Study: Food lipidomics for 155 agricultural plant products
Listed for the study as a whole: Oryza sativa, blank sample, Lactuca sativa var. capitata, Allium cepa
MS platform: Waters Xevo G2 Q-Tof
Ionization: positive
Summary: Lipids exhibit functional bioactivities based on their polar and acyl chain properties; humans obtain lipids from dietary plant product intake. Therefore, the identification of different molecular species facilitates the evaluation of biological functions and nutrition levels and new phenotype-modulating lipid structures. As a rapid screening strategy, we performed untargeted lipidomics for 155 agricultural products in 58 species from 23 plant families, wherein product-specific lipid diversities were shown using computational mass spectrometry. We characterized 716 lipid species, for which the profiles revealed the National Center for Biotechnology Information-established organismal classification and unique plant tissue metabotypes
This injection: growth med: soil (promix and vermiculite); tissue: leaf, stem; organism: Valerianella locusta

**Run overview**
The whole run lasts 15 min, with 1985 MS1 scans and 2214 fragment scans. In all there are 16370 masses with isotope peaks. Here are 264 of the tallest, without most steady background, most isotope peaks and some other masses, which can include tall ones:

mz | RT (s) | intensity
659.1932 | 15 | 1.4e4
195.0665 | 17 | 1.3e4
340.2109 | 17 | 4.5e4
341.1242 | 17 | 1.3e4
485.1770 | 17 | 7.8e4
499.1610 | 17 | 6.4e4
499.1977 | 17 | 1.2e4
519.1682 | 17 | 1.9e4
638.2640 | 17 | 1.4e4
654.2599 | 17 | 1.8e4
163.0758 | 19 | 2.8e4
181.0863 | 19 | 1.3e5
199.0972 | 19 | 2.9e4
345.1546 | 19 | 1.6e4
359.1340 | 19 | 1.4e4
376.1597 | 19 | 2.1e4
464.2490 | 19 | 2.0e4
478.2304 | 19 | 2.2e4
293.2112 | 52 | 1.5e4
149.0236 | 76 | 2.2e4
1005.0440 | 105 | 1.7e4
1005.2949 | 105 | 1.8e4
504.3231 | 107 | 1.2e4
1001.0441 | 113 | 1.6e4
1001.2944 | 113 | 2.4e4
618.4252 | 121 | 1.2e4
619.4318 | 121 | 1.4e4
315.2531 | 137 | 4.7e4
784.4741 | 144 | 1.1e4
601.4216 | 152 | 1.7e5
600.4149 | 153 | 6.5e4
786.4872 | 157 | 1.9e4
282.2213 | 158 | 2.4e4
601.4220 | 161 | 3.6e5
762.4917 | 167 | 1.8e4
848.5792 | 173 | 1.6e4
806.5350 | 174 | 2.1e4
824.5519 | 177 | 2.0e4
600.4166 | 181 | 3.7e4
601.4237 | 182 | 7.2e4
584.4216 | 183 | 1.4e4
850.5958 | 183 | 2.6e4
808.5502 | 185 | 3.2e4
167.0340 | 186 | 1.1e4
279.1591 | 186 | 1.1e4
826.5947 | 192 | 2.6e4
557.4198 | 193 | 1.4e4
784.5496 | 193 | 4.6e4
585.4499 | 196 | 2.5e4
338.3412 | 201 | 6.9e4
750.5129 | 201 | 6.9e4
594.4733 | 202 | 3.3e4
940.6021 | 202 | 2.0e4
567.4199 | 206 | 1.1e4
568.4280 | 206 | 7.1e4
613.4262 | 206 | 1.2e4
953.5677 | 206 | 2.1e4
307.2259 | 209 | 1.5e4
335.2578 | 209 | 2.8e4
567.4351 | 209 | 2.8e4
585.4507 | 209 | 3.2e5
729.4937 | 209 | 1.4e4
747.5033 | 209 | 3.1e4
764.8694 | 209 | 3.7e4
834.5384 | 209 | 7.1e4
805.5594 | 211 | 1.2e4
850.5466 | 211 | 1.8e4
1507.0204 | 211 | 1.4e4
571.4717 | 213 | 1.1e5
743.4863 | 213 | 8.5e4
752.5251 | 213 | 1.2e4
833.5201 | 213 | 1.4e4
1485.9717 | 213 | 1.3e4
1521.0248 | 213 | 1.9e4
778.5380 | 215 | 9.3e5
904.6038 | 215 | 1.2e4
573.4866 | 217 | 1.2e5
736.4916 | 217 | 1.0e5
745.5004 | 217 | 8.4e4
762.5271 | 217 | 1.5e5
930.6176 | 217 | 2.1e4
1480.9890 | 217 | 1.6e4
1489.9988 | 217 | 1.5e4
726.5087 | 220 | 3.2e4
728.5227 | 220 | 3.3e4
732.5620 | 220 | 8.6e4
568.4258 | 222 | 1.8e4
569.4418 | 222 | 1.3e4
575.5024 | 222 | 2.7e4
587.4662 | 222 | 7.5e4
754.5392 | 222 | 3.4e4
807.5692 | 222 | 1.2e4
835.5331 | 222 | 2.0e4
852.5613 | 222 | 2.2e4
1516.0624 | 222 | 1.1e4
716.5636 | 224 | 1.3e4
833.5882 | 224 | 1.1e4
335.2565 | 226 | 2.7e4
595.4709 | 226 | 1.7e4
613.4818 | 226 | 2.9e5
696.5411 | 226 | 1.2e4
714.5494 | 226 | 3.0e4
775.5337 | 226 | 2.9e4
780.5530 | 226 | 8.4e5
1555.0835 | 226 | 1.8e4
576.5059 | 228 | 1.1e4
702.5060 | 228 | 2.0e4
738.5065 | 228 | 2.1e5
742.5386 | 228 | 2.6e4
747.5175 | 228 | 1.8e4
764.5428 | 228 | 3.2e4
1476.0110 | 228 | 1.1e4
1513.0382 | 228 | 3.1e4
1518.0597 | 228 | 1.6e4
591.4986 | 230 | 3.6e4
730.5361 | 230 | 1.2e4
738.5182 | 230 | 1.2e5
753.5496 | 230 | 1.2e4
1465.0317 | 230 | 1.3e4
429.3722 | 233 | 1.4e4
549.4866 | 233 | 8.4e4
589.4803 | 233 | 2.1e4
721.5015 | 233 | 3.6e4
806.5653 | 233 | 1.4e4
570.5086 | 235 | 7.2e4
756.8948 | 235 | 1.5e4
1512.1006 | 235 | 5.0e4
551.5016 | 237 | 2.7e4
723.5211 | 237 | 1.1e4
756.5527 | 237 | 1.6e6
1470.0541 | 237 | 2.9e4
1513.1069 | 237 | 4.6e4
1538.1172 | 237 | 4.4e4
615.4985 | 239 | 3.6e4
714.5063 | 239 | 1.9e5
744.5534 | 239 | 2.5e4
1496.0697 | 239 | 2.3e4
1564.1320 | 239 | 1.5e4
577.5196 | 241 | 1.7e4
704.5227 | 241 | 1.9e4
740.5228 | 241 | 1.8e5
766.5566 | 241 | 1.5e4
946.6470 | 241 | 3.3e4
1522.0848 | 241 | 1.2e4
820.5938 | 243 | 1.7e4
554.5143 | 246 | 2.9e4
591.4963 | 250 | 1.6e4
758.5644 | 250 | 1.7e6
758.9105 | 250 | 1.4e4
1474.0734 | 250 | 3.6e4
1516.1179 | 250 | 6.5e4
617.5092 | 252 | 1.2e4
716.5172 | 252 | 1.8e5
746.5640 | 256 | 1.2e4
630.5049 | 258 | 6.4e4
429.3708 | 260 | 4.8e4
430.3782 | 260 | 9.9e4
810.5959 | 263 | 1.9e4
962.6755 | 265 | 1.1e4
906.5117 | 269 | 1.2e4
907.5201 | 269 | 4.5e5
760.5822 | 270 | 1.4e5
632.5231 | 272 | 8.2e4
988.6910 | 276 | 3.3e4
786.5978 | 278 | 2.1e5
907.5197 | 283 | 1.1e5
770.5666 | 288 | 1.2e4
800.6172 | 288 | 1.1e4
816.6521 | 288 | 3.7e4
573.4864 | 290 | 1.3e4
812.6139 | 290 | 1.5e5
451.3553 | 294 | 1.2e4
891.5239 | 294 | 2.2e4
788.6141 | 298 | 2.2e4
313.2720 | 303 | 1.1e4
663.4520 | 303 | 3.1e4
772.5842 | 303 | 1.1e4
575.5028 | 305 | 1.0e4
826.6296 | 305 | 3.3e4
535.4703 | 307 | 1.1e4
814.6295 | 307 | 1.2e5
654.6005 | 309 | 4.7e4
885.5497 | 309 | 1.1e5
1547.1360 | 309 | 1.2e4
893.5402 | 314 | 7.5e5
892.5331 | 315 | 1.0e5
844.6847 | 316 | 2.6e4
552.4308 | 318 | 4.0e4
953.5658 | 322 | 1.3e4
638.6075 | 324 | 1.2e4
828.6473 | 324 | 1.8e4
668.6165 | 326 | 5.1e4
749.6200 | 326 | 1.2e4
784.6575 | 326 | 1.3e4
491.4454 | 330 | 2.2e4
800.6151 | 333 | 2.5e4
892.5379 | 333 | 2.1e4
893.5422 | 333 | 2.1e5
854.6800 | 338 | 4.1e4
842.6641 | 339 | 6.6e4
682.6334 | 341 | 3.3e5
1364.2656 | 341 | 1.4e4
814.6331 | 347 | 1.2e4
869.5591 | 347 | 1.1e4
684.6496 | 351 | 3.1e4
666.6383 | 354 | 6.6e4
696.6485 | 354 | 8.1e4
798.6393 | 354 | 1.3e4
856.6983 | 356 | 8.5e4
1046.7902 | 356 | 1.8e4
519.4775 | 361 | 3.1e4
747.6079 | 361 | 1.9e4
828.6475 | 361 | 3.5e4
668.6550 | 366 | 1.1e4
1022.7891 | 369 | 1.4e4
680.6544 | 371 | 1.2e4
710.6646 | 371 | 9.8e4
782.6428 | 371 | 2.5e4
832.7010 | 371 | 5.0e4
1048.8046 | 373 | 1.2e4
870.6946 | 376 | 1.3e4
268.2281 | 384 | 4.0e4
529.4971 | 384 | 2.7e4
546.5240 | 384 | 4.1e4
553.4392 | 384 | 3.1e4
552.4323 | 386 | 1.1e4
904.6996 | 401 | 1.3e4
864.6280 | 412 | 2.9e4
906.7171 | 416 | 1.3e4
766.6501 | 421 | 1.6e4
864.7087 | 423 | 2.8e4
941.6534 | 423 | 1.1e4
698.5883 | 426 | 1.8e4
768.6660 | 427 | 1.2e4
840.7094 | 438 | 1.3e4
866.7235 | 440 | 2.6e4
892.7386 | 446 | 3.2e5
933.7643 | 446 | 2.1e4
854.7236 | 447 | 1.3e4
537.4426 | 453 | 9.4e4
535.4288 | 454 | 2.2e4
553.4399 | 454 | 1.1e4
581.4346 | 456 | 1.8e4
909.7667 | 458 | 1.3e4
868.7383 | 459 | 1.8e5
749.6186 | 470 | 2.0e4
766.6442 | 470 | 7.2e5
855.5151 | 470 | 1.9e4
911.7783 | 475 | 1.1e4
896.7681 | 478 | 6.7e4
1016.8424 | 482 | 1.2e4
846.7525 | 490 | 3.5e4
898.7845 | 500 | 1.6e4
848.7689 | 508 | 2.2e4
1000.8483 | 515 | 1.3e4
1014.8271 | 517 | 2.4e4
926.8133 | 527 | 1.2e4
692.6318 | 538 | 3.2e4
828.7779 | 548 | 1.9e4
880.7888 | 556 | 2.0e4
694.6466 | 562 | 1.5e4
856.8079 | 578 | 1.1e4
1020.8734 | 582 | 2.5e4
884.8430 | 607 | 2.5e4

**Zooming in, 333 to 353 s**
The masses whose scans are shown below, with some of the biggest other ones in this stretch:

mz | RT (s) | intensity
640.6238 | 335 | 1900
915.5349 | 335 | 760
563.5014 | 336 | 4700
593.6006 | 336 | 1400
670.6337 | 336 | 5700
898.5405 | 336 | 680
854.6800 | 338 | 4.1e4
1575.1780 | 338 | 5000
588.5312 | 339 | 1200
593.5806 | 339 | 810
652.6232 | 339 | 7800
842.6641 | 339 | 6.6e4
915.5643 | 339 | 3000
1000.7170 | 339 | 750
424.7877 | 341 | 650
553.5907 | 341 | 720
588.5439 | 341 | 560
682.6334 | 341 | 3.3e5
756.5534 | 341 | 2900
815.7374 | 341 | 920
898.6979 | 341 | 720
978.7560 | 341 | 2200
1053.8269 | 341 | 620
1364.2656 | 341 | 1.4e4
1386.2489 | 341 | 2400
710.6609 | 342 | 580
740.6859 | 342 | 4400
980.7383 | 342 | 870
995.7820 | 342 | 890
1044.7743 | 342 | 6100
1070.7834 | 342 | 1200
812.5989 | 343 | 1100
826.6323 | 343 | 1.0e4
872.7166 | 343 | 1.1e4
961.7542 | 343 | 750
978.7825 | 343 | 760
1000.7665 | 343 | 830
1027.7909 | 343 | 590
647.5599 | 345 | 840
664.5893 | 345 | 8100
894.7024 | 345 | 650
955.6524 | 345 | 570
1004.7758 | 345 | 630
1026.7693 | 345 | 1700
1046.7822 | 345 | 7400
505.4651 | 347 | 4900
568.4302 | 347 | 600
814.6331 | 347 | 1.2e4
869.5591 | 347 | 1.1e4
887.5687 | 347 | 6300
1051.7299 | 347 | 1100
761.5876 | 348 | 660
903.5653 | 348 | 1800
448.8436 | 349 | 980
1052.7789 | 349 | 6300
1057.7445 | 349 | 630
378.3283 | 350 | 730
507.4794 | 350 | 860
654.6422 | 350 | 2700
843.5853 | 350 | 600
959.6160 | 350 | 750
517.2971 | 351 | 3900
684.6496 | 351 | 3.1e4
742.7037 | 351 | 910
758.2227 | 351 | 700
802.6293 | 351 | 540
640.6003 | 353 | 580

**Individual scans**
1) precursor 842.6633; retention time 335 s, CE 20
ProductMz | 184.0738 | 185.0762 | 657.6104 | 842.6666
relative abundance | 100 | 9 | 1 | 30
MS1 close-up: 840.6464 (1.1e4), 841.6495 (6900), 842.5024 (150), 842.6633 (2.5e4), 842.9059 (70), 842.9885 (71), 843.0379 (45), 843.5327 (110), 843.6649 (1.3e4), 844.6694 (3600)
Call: C48H93NO8P+; most likely C48H92NO8P as [M+H]+. No structure assigned. (p = 0.81). Likely class: Glycerophospholipids.
Peak formulas, by exact mass: 842.6666 C48H93NO8P+ (precursor) | 184.0738 C5H15NO4P+

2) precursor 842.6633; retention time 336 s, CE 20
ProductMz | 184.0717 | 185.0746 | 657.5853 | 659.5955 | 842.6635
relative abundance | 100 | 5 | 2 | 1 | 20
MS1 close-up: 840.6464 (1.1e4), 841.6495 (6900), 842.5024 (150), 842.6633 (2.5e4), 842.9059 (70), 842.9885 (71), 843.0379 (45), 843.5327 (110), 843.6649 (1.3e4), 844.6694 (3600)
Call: Ion formula C48H93NO8P+; adduct and structure open. (p = 0.99).
Peak formulas, by exact mass: 842.6635 C48H93NO8P+ (precursor)

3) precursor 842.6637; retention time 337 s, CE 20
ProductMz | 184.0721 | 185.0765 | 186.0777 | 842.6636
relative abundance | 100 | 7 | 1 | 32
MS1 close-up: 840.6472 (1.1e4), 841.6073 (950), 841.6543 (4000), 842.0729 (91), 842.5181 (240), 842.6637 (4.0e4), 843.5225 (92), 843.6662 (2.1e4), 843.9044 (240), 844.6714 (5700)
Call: C48H93NO8P+; most likely C48H92NO8P as [M+H]+. No structure assigned. (p = 0.81). Likely class: Glycerophospholipids.
Peak formulas, by exact mass: 842.6636 C48H93NO8P+ (precursor) | 184.0721 C5H15NO4P+

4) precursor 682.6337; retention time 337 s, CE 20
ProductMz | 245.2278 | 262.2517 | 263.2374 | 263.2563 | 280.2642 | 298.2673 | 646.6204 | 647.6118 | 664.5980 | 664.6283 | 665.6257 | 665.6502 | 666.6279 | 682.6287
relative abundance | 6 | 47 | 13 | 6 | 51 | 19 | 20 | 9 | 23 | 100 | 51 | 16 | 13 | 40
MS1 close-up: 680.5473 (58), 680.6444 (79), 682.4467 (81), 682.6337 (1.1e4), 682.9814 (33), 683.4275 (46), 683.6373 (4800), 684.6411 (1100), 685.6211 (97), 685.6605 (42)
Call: C42H84NO5+; most likely C42H83NO5 as [M+H]+. No structure assigned. (p = 0.93).
Peak formulas, by exact mass: 682.6287 C42H84NO5+ (precursor) | 664.6283 C42H82NO4+ | 298.2673 C22H34+• | 280.2642 C18H34NO+ | 263.2374 C18H31O+ | 262.2517 C18H32N+ | 245.2278 C18H29+

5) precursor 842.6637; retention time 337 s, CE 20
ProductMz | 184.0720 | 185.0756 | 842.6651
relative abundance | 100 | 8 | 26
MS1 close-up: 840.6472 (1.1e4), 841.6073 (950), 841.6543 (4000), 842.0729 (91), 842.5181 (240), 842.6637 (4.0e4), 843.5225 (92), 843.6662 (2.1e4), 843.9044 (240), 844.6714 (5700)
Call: C48H93NO8P+; most likely C48H92NO8P as [M+H]+. No structure assigned. (p = 0.99). Likely class: Glycerophospholipids.
Peak formulas, by exact mass: 842.6651 C48H93NO8P+ (precursor) | 184.0720 C5H15NO4P+

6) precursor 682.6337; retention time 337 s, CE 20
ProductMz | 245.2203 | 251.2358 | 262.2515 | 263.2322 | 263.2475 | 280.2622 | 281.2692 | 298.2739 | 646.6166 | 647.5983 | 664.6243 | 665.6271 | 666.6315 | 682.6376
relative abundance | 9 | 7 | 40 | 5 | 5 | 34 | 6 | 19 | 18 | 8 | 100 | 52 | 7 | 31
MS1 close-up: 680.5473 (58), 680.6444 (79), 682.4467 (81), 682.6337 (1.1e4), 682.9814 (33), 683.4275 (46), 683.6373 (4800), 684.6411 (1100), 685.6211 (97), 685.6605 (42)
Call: Ion formula C42H84NO5+; adduct and structure open. (p = 1.00).
Peak formulas, by exact mass: 682.6376 C42H84NO5+ (precursor) | 664.6243 C42H82NO4+ | 647.5983 C42H79O4+ | 646.6166 C42H80NO3+ | 298.2739 C18H36NO2+ | 280.2622 C18H34NO+ | 262.2515 C18H32N+ | 251.2358 C17H31O+

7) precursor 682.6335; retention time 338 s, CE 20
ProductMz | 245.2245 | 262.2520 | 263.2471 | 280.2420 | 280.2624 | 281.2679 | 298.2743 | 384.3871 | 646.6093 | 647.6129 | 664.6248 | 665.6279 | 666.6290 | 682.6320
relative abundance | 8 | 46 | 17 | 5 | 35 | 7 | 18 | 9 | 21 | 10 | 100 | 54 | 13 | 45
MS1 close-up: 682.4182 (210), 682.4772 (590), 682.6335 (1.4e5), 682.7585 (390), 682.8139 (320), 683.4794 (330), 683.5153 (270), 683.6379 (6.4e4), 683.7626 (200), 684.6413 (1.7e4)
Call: Ion formula C42H84NO5+; adduct and structure open. (p = 1.00). Likely class: Sphingolipids.
Peak formulas, by exact mass: 682.6320 C42H84NO5+ (precursor) | 664.6248 C42H82NO4+ | 646.6093 C42H80NO3+ | 298.2743 C18H36NO2+ | 280.2624 C18H34NO+ | 262.2520 C18H32N+ | 245.2245 C18H29+

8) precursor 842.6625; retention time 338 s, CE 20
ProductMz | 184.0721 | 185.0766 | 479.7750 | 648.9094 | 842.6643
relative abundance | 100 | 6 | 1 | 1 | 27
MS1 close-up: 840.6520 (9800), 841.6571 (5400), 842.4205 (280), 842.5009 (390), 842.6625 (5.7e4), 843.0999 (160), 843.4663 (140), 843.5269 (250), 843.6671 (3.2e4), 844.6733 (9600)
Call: C48H93NO8P+; most likely C48H92NO8P as [M+H]+. No structure assigned. (p = 0.95). Likely class: Glycerophospholipids.
Peak formulas, by exact mass: 842.6643 C48H93NO8P+ (precursor) | 184.0721 C5H15NO4P+

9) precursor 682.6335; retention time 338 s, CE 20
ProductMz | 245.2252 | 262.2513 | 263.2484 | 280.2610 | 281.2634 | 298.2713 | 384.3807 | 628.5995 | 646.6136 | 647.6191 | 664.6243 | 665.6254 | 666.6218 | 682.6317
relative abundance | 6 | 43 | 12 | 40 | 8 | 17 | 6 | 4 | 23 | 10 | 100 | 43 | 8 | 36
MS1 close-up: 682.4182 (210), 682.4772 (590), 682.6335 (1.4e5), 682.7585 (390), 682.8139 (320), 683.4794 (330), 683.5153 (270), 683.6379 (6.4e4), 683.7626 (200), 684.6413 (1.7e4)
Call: C42H84NO5+; most likely C42H83NO5 as [M+H]+. No structure assigned. This scan alone may not settle the call. (p = 0.90).
Peak formulas, by exact mass: 682.6317 C42H84NO5+ (precursor) | 664.6243 C42H82NO4+ | 646.6136 C42H80NO3+ | 384.3807 C24H50NO2+ | 262.2513 C18H32N+ | 245.2252 C18H29+

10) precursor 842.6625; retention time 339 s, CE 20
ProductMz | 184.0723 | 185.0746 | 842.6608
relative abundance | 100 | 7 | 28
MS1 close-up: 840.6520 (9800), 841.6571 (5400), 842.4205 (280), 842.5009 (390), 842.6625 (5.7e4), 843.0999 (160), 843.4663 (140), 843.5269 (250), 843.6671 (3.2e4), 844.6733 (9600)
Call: C48H93NO8P+; most likely C48H92NO8P as [M+H]+. No structure assigned. (p = 0.99). Likely class: Glycerophospholipids.
Peak formulas, by exact mass: 842.6608 C48H93NO8P+ (precursor) | 184.0723 C5H15NO4P+

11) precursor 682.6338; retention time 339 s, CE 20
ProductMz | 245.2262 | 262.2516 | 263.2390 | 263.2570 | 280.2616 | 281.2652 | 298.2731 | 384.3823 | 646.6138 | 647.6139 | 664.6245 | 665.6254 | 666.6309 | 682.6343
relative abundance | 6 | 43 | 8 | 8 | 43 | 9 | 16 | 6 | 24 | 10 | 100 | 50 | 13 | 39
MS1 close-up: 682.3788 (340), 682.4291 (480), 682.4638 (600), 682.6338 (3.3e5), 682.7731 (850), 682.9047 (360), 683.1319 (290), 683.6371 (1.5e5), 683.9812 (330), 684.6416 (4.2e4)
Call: C42H84NO5+; most likely C42H83NO5 as [M+H]+. No structure assigned. (p = 0.99). Likely class: Sphingolipids.
Peak formulas, by exact mass: 682.6343 C42H84NO5+ (precursor) | 664.6245 C42H82NO4+ | 646.6138 C42H80NO3+ | 384.3823 C24H50NO2+ | 298.2731 C18H36NO2+ | 280.2616 C18H34NO+ | 263.2390 C18H31O+ | 262.2516 C18H32N+ | 245.2262 C18H29+

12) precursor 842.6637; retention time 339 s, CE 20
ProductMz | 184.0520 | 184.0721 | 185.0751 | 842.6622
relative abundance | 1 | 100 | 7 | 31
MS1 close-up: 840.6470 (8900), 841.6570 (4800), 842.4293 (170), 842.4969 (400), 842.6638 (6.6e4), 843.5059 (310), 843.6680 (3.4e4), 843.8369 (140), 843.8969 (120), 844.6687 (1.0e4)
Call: C48H93NO8P+; most likely C48H92NO8P as [M+H]+. No structure assigned. (p = 0.99). Likely class: Glycerophospholipids.
Peak formulas, by exact mass: 842.6622 C48H93NO8P+ (precursor) | 184.0721 C5H15NO4P+

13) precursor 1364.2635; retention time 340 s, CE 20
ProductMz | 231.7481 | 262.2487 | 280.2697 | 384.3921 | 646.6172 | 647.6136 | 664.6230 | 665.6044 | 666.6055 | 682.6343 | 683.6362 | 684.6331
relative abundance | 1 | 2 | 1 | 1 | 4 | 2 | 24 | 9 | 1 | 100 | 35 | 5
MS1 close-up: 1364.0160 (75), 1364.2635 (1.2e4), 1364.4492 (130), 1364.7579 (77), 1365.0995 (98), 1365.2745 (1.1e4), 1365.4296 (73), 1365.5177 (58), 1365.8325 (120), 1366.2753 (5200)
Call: Elutes with scan 4, and together they fit one molecule, C42H83NO5, as [M+H]+ there and [2M+H]+ here. So this ion is probably C84H167N2O10+.

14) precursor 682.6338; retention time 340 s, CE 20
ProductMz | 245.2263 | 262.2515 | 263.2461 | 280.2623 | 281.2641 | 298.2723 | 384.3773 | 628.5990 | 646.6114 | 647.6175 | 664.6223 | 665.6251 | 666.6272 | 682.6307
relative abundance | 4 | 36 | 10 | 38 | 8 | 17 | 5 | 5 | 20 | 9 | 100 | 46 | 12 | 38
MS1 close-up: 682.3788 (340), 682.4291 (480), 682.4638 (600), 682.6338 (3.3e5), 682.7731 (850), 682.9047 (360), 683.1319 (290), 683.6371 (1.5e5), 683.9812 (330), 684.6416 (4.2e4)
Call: Ion formula C42H84NO5+; adduct and structure open. (p = 1.00). Likely class: Sphingolipids.
Peak formulas, by exact mass: 682.6307 C42H84NO5+ (precursor) | 664.6223 C42H82NO4+ | 646.6114 C42H80NO3+ | 298.2723 C18H36NO2+ | 280.2623 C18H34NO+ | 262.2515 C18H32N+ | 245.2263 C18H29+

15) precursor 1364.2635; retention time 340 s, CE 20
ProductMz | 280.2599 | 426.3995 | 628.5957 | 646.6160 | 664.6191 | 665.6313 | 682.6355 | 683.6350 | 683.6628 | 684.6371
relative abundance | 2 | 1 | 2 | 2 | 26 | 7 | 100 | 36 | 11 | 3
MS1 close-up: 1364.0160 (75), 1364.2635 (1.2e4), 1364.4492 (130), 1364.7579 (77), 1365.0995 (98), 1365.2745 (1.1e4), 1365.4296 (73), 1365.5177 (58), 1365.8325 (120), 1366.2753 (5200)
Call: Comes out with scan 4, and the two masses fit one molecule, C42H83NO5, as [M+H]+ there and [2M+H]+ here. That would make the ion C84H167N2O10+.

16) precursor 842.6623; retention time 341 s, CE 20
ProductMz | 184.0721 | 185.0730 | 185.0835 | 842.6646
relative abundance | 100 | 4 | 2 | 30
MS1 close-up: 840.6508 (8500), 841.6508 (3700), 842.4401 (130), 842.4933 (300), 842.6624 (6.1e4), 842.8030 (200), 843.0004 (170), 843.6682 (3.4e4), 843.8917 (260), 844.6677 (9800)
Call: C48H93NO8P+; most likely C48H92NO8P as [M+H]+. No structure assigned. (p = 0.83). Likely class: Glycerophospholipids.
Peak formulas, by exact mass: 842.6646 C48H93NO8P+ (precursor) | 184.0721 C5H15NO4P+

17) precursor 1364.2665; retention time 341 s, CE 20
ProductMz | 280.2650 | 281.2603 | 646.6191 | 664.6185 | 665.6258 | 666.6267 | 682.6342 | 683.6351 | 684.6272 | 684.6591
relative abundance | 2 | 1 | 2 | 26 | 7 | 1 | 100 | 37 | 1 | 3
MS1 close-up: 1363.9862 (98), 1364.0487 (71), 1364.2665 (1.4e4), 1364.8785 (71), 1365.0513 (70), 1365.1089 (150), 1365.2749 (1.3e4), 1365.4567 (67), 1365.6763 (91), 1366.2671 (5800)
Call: Comes out with scan 4, and the two masses fit one molecule, C42H83NO5, as [M+H]+ there and [2M+H]+ here. The ion is then C84H167N2O10+.

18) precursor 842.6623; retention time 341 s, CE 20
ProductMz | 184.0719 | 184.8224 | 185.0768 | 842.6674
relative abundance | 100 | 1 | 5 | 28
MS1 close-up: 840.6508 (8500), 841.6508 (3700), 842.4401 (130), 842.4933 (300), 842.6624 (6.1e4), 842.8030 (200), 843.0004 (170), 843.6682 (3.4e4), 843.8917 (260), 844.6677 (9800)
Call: Tentative composition C48H93NO8P+. (p = 0.83). Likely class: Glycerophospholipids.
Peak formulas, by exact mass: 842.6674 C48H93NO8P+ (precursor)

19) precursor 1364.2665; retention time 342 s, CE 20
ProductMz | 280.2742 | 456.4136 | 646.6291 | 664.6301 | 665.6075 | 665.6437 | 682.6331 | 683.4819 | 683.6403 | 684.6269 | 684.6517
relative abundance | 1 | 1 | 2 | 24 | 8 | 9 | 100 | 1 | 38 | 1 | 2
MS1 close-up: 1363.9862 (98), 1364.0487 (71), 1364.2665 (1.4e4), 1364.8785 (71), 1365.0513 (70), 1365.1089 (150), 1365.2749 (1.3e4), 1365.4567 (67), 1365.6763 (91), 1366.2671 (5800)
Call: Comes out with scan 4, and together they fit one molecule, C42H83NO5, as [M+H]+ there and [2M+H]+ here. So this ion is probably C84H167N2O10+.

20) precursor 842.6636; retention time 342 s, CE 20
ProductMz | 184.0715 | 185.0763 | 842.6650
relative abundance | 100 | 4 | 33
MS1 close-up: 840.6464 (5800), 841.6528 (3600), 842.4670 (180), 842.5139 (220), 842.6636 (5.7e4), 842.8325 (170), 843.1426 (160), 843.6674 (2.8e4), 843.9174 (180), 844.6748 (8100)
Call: Ion formula C48H93NO8P+; adduct and structure open. This scan alone may not settle the call.

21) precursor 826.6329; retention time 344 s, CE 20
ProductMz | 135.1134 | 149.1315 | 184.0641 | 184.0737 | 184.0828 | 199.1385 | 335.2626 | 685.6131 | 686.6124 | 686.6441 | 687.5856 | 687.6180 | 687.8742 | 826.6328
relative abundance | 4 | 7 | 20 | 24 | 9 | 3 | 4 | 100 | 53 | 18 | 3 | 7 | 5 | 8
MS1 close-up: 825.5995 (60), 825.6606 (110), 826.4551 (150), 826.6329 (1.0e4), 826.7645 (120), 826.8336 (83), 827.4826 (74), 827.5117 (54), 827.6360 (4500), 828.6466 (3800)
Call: Tentative composition C47H89NO8P+. (p = 0.86). Likely class: Glycerophospholipids.
Peak formulas, by exact mass: 826.6328 C47H89NO8P+ (precursor) | 686.6441 C45H84NO3+ | 685.6131 C45H81O4+ | 184.0737 C5H15NO4P+ | 149.1315 C11H17+

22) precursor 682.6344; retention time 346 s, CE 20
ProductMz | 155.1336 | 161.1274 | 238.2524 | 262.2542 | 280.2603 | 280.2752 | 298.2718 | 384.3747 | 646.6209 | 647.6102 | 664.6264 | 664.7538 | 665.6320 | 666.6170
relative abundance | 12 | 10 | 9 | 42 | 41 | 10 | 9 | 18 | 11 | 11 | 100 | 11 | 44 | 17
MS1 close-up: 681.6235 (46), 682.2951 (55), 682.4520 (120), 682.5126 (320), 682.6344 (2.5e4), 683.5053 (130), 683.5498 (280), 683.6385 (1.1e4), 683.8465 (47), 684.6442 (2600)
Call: C42H84NO5+; most likely C42H83NO5 as [M+H]+. No structure assigned. This scan alone may not settle the call. (p = 0.91).
Peak formulas, by exact mass: 664.6264 C42H82NO4+ | 298.2718 C18H36NO2+ | 262.2542 C18H32N+ | 238.2524 C16H32N+

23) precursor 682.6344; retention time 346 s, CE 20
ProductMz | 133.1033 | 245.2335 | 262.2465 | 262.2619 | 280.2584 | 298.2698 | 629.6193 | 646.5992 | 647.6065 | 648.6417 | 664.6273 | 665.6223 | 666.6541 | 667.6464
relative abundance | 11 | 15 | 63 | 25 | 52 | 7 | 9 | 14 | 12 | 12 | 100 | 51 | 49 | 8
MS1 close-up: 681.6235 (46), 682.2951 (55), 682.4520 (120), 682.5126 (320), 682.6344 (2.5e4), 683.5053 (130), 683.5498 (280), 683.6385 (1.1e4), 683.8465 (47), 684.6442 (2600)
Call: Tentative composition C42H84NO5+. Much of the strong signal is not assigned to this ion.

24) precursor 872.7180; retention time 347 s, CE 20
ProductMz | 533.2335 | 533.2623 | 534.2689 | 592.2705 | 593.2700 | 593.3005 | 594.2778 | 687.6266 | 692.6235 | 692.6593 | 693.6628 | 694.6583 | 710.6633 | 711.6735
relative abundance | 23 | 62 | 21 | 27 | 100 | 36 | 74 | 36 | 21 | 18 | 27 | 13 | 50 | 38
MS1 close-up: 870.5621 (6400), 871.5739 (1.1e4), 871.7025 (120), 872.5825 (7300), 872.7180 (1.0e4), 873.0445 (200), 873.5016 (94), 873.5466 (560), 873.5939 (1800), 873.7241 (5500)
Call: Ion formula C50H98NO10+; adduct and structure open. This scan alone may not settle the call.

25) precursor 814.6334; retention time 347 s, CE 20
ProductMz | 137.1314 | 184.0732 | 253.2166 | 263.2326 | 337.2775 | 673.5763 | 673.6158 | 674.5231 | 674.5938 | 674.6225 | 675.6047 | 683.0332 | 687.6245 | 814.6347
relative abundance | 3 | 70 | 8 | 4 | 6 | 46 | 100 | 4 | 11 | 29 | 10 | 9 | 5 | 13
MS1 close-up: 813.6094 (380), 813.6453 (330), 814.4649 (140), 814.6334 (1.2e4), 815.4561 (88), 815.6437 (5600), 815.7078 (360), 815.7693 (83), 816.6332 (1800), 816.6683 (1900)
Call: Tentative composition C46H89NO8P+. (p = 0.75). Likely class: Glycerophospholipids.
Peak formulas, by exact mass: 814.6347 C46H89NO8P+ (precursor) | 675.6047 C40H84O5P+ | 674.6225 C40H85NO4P+ | 673.6158 C44H81O4+ | 673.5763 C43H77O5+ | 253.2166 C16H29O2+ | 184.0732 C5H15NO4P+

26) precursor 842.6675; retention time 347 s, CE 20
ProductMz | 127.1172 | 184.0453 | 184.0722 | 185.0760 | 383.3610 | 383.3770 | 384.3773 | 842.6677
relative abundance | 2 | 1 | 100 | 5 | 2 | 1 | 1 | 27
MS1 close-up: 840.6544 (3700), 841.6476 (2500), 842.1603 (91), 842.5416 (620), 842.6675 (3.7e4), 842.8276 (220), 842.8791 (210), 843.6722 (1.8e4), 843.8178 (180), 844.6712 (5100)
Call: Tentative composition C48H93NO8P+. (p = 0.64). Likely class: Glycerophospholipids.
Peak formulas, by exact mass: 842.6677 C48H93NO8P+ (precursor) | 184.0722 C5H15NO4P+

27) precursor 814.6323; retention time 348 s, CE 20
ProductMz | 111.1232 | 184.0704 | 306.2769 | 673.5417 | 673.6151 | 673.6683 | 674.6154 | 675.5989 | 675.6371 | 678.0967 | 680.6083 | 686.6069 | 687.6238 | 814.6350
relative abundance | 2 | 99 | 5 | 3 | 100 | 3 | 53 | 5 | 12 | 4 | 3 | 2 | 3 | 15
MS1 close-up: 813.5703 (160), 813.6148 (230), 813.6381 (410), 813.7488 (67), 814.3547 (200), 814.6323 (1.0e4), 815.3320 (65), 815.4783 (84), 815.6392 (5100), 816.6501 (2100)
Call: Ion formula C46H89NO8P+; adduct and structure open. (p = 0.97). Likely class: Glycerophospholipids.
Peak formulas, by exact mass: 814.6350 C46H89NO8P+ (precursor) | 673.6151 C44H81O4+ | 306.2769 C20H36NO+

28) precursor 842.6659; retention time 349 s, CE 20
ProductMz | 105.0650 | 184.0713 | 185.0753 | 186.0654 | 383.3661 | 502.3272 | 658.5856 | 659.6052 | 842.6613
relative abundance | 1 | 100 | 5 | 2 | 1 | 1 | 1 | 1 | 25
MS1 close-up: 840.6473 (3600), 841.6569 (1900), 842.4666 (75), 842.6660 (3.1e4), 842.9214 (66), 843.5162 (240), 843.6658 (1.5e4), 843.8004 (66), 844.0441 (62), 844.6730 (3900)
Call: Ion formula C48H93NO8P+; adduct and structure open. This scan alone may not settle the call.

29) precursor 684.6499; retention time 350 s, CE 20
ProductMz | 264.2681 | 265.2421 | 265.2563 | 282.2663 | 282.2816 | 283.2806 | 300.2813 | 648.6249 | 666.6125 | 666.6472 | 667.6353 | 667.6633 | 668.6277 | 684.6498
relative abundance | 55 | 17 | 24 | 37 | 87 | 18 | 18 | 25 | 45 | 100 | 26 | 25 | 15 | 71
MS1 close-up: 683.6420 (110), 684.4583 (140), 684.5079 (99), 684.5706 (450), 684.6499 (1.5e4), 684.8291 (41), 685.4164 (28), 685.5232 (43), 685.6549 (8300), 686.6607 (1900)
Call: Tentative composition C42H86NO5+.

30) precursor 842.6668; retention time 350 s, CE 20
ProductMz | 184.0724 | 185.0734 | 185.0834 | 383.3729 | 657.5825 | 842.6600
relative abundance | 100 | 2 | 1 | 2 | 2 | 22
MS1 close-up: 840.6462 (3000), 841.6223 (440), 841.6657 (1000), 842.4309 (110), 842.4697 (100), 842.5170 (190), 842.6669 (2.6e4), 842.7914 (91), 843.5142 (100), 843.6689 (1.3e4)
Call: C48H93NO8P+; most likely C48H92NO8P as [M+H]+. No structure assigned. This scan alone may not settle the call. (p = 0.92).
Peak formulas, by exact mass: 842.6600 C48H93NO8P+ (precursor) | 184.0724 C5H15NO4P+

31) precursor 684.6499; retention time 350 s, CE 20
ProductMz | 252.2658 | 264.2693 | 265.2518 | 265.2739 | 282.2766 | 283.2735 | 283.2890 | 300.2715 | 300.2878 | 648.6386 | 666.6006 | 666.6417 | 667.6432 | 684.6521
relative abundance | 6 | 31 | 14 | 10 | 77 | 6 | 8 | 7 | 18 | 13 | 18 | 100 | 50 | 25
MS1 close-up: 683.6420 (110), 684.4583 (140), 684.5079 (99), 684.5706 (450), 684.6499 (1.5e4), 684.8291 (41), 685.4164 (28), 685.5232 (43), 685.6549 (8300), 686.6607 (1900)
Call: A weak lead: Cer 42:0;O4, C42H85NO5, [M+H]+. This scan alone may not settle the call. (p = 0.69).
Peak formulas, by exact mass: 684.6521 C42H86NO5+ (precursor) | 666.6417 C42H84NO4+ | 300.2878 C18H38NO2+ | 265.2518 C18H33O+ | 264.2693 C18H34N+

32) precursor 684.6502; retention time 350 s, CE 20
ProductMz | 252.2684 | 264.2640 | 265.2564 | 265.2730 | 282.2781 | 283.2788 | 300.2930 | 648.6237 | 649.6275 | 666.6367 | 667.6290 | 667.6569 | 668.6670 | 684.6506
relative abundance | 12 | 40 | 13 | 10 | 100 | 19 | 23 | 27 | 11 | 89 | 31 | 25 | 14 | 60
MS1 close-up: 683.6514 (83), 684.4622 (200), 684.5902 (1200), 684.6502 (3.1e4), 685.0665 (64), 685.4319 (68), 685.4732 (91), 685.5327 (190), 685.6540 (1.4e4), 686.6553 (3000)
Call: Ion formula C42H86NO5+; adduct and structure open. This scan alone may not settle the call.

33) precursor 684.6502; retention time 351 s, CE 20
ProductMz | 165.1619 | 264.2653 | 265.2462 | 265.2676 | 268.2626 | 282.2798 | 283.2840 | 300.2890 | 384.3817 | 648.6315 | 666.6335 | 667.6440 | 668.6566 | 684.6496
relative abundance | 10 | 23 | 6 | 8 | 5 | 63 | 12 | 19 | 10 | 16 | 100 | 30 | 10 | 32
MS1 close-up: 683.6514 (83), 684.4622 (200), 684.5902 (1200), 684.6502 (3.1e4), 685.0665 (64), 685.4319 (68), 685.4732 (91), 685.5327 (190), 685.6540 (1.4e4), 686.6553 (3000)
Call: Ion formula C42H86NO5+; adduct and structure open. This scan alone may not settle the call.

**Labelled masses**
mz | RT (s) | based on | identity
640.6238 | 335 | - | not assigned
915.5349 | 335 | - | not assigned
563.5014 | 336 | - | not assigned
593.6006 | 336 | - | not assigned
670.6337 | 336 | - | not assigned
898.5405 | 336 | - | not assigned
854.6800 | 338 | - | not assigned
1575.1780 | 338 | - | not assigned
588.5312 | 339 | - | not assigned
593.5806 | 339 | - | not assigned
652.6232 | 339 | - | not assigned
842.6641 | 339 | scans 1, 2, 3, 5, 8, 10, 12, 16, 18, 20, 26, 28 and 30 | probably C48H92NO8P [M+H]+
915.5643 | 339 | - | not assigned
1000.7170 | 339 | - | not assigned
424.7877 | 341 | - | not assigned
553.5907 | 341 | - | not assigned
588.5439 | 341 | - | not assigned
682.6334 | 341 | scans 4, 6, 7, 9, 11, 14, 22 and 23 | probably C42H83NO5 [M+H]+
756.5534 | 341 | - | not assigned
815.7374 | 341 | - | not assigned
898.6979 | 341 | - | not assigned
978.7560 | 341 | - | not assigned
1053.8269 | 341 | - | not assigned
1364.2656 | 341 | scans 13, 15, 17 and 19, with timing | probably [2M+H]+ of the molecule that gives 682.6334 (C42H83NO5)
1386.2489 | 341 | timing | probably [2M+Na]+ of the molecule that gives 682.6334 (C42H83NO5)
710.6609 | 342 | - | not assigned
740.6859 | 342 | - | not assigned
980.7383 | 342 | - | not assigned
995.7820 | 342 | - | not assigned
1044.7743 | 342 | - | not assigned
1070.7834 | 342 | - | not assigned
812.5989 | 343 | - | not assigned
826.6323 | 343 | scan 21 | tentatively C47H89NO8P+
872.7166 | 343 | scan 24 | probably C50H98NO10+
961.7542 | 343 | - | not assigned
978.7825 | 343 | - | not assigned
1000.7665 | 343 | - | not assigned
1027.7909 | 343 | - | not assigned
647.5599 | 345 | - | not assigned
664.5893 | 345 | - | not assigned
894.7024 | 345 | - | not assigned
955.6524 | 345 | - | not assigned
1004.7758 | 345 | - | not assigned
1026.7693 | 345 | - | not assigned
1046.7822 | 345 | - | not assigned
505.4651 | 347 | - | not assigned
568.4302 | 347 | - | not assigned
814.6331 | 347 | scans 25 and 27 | tentatively C46H89NO8P+
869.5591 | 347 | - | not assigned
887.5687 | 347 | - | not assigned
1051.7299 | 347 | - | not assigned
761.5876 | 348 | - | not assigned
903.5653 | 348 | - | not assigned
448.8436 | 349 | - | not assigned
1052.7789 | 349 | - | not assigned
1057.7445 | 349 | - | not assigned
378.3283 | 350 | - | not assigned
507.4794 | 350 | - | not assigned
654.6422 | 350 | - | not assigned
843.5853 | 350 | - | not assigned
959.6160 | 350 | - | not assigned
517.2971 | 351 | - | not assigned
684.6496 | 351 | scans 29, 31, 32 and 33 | tentatively Cer 42:0;O4, C42H85NO5 [M+H]+
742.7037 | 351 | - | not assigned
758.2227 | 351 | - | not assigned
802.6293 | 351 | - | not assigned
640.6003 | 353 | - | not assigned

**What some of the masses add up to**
- At 341 s, 3 masses probably come from one molecule, C42H83NO5: 682.6334 [M+H]+, 1364.2656 [2M+H]+ and 1386.2489 [2M+Na]+.